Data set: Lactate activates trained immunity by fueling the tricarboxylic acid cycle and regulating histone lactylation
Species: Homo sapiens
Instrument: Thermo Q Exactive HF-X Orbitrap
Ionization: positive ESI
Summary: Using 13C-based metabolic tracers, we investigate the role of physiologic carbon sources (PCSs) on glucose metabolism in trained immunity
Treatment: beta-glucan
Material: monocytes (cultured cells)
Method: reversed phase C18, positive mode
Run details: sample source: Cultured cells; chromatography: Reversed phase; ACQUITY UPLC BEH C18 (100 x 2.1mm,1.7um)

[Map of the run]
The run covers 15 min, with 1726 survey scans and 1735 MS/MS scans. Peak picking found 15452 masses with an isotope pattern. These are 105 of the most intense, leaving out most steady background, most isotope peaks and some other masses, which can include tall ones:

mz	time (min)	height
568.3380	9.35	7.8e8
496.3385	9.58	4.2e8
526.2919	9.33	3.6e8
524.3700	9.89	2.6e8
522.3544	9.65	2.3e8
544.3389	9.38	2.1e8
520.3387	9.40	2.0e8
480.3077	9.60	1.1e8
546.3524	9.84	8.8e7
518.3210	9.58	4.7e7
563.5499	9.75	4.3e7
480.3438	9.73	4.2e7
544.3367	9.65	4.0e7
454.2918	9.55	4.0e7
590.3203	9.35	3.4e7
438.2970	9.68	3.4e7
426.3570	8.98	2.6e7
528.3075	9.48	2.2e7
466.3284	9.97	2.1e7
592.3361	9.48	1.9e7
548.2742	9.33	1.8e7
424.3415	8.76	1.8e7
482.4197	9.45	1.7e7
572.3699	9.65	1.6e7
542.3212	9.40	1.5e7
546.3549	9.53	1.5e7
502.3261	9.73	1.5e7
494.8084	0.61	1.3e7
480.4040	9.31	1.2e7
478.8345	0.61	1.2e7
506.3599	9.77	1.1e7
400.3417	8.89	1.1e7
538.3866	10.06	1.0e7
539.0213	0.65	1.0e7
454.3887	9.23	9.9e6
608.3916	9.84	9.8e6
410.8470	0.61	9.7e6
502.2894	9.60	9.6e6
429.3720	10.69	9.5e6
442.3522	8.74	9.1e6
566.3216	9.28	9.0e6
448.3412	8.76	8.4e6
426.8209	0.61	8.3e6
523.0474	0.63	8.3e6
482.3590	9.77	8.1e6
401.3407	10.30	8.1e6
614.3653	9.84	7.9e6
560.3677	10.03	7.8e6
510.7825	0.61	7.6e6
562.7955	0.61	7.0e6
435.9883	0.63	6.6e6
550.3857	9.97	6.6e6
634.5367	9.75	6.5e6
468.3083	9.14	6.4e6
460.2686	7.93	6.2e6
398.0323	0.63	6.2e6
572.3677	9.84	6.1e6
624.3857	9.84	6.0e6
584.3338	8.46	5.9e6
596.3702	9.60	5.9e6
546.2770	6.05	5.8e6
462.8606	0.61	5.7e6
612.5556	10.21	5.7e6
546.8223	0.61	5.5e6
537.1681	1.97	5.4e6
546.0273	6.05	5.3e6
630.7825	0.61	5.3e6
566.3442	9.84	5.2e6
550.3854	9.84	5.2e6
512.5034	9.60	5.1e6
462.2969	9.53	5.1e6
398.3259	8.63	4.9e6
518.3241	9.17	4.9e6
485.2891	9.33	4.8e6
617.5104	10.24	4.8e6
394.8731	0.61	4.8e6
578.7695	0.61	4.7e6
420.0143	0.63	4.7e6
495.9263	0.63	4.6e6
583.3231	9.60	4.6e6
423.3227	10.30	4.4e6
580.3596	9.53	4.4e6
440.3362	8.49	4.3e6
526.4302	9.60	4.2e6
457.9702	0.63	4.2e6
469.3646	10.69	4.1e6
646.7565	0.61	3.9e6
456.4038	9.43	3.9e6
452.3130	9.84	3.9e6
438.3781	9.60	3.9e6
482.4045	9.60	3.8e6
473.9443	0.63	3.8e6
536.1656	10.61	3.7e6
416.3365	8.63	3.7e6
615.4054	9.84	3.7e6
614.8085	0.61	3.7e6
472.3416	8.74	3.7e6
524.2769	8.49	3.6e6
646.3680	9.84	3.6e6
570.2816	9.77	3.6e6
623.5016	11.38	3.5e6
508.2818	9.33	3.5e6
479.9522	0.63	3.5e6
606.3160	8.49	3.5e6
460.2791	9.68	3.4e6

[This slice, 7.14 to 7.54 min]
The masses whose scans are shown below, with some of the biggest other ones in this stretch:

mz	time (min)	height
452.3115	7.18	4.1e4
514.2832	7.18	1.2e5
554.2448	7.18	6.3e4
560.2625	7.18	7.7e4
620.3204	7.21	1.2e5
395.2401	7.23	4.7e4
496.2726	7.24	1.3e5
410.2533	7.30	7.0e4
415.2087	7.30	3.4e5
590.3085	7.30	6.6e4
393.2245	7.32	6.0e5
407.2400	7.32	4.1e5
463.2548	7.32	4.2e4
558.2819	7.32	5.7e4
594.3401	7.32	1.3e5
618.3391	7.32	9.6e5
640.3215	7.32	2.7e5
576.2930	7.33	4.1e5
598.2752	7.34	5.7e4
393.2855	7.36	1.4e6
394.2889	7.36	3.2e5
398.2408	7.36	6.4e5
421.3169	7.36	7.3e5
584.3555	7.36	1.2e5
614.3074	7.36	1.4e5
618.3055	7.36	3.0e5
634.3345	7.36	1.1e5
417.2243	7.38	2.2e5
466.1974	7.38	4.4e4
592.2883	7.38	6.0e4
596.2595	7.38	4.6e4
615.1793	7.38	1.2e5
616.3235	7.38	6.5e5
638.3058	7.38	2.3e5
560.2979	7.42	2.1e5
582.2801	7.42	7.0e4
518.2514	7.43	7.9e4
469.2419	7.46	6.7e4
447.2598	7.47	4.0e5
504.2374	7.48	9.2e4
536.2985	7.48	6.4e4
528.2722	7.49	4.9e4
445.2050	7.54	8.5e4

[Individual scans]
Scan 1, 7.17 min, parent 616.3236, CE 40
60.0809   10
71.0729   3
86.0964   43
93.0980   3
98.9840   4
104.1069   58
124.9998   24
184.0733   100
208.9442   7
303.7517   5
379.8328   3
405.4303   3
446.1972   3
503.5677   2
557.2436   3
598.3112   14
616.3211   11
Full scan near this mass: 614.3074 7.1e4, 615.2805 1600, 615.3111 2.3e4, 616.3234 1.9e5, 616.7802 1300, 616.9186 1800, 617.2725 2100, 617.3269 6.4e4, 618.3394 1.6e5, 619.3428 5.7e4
A weak lead: LPC 22:6;O3, C30H50NO10P, [M+H]+. (p = 0.66).
Fragment ions: 60.0809: C3H10N+; 86.0964: C5H12N+; 104.1069: C5H14NO+; 124.9998: C2H6O4P+; 598.3112: C30H49NO9P+; 616.3211: precursor

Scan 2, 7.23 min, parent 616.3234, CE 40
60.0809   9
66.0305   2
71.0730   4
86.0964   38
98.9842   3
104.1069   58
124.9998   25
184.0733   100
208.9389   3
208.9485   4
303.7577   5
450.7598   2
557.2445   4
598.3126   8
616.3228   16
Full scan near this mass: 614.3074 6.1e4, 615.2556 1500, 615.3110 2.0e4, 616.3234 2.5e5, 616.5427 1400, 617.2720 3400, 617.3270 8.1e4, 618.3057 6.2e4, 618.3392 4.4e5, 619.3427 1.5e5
A weak lead: LPC 22:6;O3, C30H50NO10P, [M+H]+. (p = 0.67).
Fragment ions: 60.0809: C3H10N+; 86.0964: C5H12N+; 104.1069: C5H14NO+; 124.9998: C2H6O4P+; 598.3126: C30H49NO9P+; 616.3228: precursor

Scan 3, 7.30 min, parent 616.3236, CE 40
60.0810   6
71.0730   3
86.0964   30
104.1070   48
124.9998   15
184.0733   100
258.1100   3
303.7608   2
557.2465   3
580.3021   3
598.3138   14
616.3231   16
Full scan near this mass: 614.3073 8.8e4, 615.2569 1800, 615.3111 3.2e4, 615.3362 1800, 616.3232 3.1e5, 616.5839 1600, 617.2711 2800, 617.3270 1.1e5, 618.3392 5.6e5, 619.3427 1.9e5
A weak lead: LPC 22:6;O3, C30H50NO10P, [M+H]+. (p = 0.67).
Fragment ions: 60.0810: C3H10N+; 86.0964: C5H12N+; 104.1070: C5H14NO+; 124.9998: C2H6O4P+; 598.3138: C30H49NO9P+; 616.3231: precursor

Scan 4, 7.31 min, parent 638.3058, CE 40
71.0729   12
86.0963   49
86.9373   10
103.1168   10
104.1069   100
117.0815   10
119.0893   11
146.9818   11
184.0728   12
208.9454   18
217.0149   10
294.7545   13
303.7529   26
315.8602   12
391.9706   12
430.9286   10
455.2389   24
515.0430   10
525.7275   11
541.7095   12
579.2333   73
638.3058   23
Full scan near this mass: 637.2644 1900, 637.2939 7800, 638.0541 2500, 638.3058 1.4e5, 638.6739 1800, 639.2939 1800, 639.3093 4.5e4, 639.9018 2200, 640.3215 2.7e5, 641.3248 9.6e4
Elutes with scan 1, and the two masses fit one molecule, C30H50NO10P, as [M+H]+ there and [M+Na]+ here. A weak lead: LPC 22:6;O3, C30H50NO10P, [M+Na]+. Another ion of the same compound would help confirm this. (p = 0.63).
Fragment ions: 86.0963: C5H12N+; 104.1069: C5H14NO+; 146.9818: C2H5NaO4P+; 208.9454: C2H3NaO8P+; 579.2333: C27H41NaO10P+; 638.3058: precursor

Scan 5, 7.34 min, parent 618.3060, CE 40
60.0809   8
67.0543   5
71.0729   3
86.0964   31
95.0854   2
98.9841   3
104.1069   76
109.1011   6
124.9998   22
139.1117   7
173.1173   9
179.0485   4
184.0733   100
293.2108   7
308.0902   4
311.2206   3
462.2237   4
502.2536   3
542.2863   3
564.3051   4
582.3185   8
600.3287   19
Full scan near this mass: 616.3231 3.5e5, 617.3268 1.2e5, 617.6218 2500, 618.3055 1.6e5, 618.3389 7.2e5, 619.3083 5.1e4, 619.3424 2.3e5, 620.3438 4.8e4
Low-mass fragments fit 173.1173 C9H17O3+, 139.1117 C9H15O+, 109.1011 C8H13+, 104.1069 C5H14NO+, 86.0964 C5H12N+, 60.0809 C3H10N+. Commonly read as 104.1069 (choline), though other structures fit. No confident formula. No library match. The spectrum may be mixed.

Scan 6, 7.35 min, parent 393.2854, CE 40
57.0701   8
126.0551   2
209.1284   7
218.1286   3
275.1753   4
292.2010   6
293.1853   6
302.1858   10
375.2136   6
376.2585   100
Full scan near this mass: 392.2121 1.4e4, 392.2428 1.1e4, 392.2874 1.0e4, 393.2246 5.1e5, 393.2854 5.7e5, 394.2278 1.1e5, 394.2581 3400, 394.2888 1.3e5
Tentatively CC(C)(C)C(=O)Nc1cc(NC(=O)C(C)(C)C)cc(NC(=O)C(C)(C)C)c1 (C21H33N3O3, [M+NH4]+). (p = 0.60). Class: Benzene and substituted derivatives.
Fragment ions: 57.0701: C4H9+; 209.1284: C11H17N2O2+; 275.1753: C16H23N2O2+; 292.2010: C16H26N3O2+; 293.1853: C16H25N2O3+; 376.2585: C21H34N3O3+
Possible structures for C21H33N3O3 [M+NH4]+ (probability): CC(C)(C)C(=O)Nc1cc(NC(=O)C(C)(C)C)cc(NC(=O)C(C)(C)C)c1, p=0.60; not listed, p=0.40

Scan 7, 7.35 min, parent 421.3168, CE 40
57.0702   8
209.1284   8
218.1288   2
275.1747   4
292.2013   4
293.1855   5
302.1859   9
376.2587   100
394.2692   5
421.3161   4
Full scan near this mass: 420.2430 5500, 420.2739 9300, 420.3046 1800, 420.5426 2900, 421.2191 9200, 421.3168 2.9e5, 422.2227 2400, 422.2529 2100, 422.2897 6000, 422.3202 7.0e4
Best ion formula, uncertain: C23H41N4O3+. (p = 0.67).
Fragment ions: 57.0702: C4H9+; 209.1284: C11H17N2O2+; 292.2013: C16H26N3O2+; 293.1855: C16H25N2O3+; 376.2587: C21H34N3O3+; 421.3161: precursor

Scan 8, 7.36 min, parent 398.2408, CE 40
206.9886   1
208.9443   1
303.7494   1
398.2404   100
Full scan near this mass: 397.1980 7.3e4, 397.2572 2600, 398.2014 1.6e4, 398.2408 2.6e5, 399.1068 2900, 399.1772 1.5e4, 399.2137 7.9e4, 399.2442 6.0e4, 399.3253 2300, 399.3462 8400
Appears at about the same time as scan 6, and the two masses fit one molecule, C21H33N3O3, as [M+NH4]+ there and [M+Na]+ here. So this ion is probably C21H33N3NaO3+.

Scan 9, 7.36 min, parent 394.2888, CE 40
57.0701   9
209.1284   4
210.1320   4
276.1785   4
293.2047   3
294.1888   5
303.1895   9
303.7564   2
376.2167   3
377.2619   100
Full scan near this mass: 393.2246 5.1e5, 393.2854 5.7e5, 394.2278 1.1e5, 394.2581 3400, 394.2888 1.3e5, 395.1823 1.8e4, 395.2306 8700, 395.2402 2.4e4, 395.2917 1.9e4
Best ion formula, uncertain: C21H37N4O3+. What was isolated is the M+1 isotope of that ion.

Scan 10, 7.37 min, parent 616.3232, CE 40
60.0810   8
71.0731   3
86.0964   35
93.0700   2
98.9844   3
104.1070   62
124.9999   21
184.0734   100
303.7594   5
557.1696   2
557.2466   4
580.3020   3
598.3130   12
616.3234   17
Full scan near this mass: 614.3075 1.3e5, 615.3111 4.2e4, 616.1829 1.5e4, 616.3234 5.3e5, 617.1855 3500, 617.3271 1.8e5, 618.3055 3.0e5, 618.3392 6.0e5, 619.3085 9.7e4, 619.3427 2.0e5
A weak lead: LPC 22:6;O3, C30H50NO10P, [M+H]+. (p = 0.66).
Fragment ions: 60.0810: C3H10N+; 86.0964: C5H12N+; 104.1070: C5H14NO+; 124.9999: C2H6O4P+; 598.3130: C30H49NO9P+; 616.3234: precursor

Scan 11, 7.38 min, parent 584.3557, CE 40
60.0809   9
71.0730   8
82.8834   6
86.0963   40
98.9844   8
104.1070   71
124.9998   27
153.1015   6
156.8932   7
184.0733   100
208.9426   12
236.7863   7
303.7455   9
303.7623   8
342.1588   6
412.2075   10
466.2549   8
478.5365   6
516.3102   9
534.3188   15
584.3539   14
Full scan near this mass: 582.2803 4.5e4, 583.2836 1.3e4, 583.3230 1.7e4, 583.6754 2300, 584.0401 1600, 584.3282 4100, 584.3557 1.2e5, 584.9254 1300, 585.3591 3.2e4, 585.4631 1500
Low-mass fragments fit 104.1070 C5H14NO+, 86.0963 C5H12N+, 60.0809 C3H10N+. Commonly read as 104.1070 (choline), though other structures fit. No confident formula. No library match.

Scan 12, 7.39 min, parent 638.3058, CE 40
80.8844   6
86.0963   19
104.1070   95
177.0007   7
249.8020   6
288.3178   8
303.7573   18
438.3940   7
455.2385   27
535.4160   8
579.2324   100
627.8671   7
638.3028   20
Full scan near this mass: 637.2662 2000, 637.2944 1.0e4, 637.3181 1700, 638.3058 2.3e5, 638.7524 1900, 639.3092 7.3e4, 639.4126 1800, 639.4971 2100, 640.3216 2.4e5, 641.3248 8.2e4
This mass peaks at the same time as that of scan 1, and the two masses fit one molecule, C30H50NO10P, as [M+H]+ there and [M+Na]+ here. A weak lead: LPC 22:6;O3, C30H50NO10P, [M+Na]+. Another ion of the same compound would help confirm this. (p = 0.63).
Fragment ions: 86.0963: C5H12N+; 104.1070: C5H14NO+; 579.2324: C27H41NaO10P+; 638.3028: precursor

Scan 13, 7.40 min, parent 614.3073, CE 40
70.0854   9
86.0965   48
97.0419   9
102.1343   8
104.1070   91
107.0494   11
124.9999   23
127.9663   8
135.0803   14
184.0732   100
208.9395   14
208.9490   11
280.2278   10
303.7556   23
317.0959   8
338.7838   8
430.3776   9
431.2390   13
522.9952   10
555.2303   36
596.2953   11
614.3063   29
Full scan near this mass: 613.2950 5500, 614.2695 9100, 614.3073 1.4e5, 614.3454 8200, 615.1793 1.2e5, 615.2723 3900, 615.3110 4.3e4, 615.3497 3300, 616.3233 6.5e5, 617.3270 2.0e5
Best ion formula, uncertain: C30H49NO10P+. (p = 0.88). Class: Glycerophospholipids. A better scan would help confirm this.
Fragment ions: 86.0965: C5H12N+; 104.1070: C5H14NO+; 107.0494: C7H7O+; 124.9999: C2H6O4P+; 135.0803: C9H11O+; 208.9490: C4H2O8P+; 280.2278: C17H30NO2+; 317.0959: C24H13O+; 431.2390: C18H40O9P+; 614.3063: precursor

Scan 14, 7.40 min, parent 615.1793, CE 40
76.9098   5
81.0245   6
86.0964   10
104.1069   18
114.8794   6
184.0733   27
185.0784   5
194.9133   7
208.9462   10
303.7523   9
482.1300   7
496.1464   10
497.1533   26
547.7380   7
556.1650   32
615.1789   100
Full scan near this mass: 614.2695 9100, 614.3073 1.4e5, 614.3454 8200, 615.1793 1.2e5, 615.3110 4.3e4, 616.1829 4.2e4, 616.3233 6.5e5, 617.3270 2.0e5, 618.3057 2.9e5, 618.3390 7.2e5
Low-mass fragments fit 104.1069 C5H14NO+, 86.0964 C5H12N+. Commonly read as 104.1069 (choline), though other structures fit. No confident formula. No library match.

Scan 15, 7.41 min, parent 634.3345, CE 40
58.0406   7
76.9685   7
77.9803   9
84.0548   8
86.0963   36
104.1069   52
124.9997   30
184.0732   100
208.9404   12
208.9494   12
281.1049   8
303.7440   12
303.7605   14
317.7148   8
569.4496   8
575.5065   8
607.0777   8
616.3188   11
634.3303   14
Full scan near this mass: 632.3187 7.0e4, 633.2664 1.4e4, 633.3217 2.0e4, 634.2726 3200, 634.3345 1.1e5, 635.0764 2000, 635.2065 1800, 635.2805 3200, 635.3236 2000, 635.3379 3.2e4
Best ion formula, uncertain: C30H53NO11P+. Another ion of the same compound would help confirm this. (p = 0.67).
Fragment ions: 86.0963: C5H12N+; 104.1069: C5H14NO+; 124.9997: C2H6O4P+; 634.3303: precursor

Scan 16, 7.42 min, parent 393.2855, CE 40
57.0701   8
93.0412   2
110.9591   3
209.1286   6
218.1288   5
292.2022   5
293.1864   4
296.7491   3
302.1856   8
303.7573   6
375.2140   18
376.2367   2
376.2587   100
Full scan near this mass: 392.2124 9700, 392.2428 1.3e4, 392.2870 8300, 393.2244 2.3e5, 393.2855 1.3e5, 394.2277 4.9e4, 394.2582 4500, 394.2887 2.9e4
Tentatively CC(C)(C)C(=O)Nc1cc(NC(=O)C(C)(C)C)cc(NC(=O)C(C)(C)C)c1 (C21H33N3O3, [M+NH4]+). (p = 0.58) Class: Benzene and substituted derivatives. The spectrum may be mixed.
Fragment ions: 57.0701: C4H9+; 209.1286: C11H17N2O2+; 218.1288: C12H16N3O+; 292.2022: C16H26N3O2+; 293.1864: C16H25N2O3+; 376.2587: C21H34N3O3+
Possible structures for C21H33N3O3 [M+NH4]+ (probability): CC(C)(C)C(=O)Nc1cc(NC(=O)C(C)(C)C)cc(NC(=O)C(C)(C)C)c1, p=0.58; not listed, p=0.42

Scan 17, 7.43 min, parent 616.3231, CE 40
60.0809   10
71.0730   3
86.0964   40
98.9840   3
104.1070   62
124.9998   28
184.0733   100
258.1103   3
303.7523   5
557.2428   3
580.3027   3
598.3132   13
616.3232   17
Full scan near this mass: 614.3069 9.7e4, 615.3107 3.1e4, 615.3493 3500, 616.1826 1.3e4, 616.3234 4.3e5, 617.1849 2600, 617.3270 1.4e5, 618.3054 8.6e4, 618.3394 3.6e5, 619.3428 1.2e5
A weak lead: LPC 22:6;O3, C30H50NO10P, [M+H]+. (p = 0.67).
Fragment ions: 60.0809: C3H10N+; 86.0964: C5H12N+; 104.1070: C5H14NO+; 124.9998: C2H6O4P+; 598.3132: C30H49NO9P+; 616.3232: precursor

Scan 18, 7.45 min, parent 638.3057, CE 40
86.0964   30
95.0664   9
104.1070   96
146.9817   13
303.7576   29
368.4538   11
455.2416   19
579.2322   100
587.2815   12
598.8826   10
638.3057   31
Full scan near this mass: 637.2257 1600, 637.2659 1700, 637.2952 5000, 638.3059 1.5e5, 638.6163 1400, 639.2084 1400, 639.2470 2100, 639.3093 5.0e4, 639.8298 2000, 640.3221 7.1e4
This mass peaks at the same time as that of scan 1, and together they fit one molecule, C30H50NO10P, as [M+H]+ there and [M+Na]+ here. A weak lead: LPC 22:6;O3, C30H50NO10P, [M+Na]+. Another ion of the same compound would help confirm this. (p = 0.63).
Fragment ions: 86.0964: C5H12N+; 104.1070: C5H14NO+; 146.9817: C2H5NaO4P+; 579.2322: C27H41NaO10P+; 638.3057: precursor

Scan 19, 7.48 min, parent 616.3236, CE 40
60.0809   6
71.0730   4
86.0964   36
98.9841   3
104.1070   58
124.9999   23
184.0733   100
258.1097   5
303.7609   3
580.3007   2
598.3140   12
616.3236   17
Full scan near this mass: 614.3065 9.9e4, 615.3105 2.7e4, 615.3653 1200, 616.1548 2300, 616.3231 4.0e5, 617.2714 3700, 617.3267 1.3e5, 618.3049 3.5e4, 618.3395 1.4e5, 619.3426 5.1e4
A weak lead: LPC 22:6;O3, C30H50NO10P, [M+H]+. (p = 0.67).
Fragment ions: 60.0809: C3H10N+; 86.0964: C5H12N+; 104.1070: C5H14NO+; 124.9999: C2H6O4P+; 258.1097: C8H21NO6P+; 598.3140: C30H49NO9P+; 616.3236: precursor

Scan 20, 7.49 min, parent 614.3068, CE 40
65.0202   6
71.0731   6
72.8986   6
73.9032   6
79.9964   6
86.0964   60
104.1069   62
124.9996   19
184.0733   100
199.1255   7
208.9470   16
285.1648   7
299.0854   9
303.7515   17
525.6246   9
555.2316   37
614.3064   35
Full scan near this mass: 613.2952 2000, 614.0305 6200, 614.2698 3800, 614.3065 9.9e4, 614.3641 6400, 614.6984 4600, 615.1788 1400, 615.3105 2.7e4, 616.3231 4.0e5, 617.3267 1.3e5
Best ion formula, uncertain: C30H49NO10P+. (p = 0.88). Class: Glycerophospholipids. A better scan would help confirm this.
Fragment ions: 86.0964: C5H12N+; 104.1069: C5H14NO+; 124.9996: C2H6O4P+; 285.1648: C22H21+; 614.3064: precursor

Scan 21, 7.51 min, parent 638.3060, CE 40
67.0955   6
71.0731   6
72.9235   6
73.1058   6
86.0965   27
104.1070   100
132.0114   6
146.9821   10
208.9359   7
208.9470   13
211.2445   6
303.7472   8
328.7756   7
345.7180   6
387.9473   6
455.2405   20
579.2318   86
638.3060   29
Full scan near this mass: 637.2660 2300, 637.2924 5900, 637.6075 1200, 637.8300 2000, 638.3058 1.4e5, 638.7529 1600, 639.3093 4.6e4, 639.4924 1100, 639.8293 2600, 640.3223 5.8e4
This mass peaks at the same time as that of scan 1, and together they fit one molecule, C30H50NO10P, as [M+H]+ there and [M+Na]+ here. A weak lead: LPC 22:6;O3, C30H50NO10P, [M+Na]+. Another ion of the same compound would help confirm this. (p = 0.63).
Fragment ions: 86.0965: C5H12N+; 104.1070: C5H14NO+; 146.9821: C2H5NaO4P+; 579.2318: C27H41NaO10P+; 638.3060: precursor

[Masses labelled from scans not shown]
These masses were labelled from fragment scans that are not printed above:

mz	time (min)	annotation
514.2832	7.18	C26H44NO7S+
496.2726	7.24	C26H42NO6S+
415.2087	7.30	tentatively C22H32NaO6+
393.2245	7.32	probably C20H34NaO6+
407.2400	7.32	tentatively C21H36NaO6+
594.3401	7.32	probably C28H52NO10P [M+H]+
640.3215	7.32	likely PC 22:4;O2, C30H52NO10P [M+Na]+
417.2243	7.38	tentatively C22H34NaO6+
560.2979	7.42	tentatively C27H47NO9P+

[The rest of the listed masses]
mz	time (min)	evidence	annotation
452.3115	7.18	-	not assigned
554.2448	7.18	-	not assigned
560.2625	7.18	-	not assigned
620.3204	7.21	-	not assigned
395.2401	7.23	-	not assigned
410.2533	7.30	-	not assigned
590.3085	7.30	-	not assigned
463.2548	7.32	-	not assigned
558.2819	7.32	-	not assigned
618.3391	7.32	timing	probably [M+H]+ of the molecule that gives 640.3215 (likely PC 22:4;O2)
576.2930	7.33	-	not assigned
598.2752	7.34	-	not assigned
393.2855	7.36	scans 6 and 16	tentatively CC(C)(C)C(=O)Nc1cc(NC(=O)C(C)(C)C)cc(NC(=O)C(C)(C)C)c1, C21H33N3O3 [M+NH4]+, usually a lab contaminant
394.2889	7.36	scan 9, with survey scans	probably an isotope peak of 393.2855
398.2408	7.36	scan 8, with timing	probably [M+Na]+ of the molecule that gives 393.2855 (C21H33N3O3), usually a lab contaminant
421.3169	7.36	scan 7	tentatively C23H41N4O3+
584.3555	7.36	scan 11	not assigned
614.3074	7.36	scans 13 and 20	tentatively C30H49NO10P+
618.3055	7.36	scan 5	not assigned
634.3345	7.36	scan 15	tentatively C30H53NO11P+
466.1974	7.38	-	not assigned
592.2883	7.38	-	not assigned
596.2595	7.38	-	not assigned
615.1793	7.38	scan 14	not assigned
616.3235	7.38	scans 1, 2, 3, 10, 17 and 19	tentatively LPC 22:6;O3, C30H50NO10P [M+H]+
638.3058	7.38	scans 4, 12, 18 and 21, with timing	probably [M+Na]+ of the molecule that gives 616.3235 (tentatively LPC 22:6;O3)
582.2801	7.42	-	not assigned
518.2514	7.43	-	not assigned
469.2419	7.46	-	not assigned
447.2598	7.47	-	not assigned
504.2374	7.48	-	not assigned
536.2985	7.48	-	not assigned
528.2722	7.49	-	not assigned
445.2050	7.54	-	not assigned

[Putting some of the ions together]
- At 7.32 min, 2 masses probably come from one molecule, likely PC 22:4;O2 (C30H52NO10P): 640.3215 [M+Na]+ and 618.3391 [M+H]+.
- At 7.36 min, 2 masses probably come from one molecule, tentatively CC(C)(C)C(=O)Nc1cc(NC(=O)C(C)(C)C)cc(NC(=O)C(C)(C)C)c1 (C21H33N3O3), usually a lab contaminant: 393.2855 [M+NH4]+ and 398.2408 [M+Na]+.
- At 7.38 min, 2 masses probably come from one molecule, tentatively LPC 22:6;O3 (C30H50NO10P): 616.3235 [M+H]+ and 638.3058 [M+Na]+.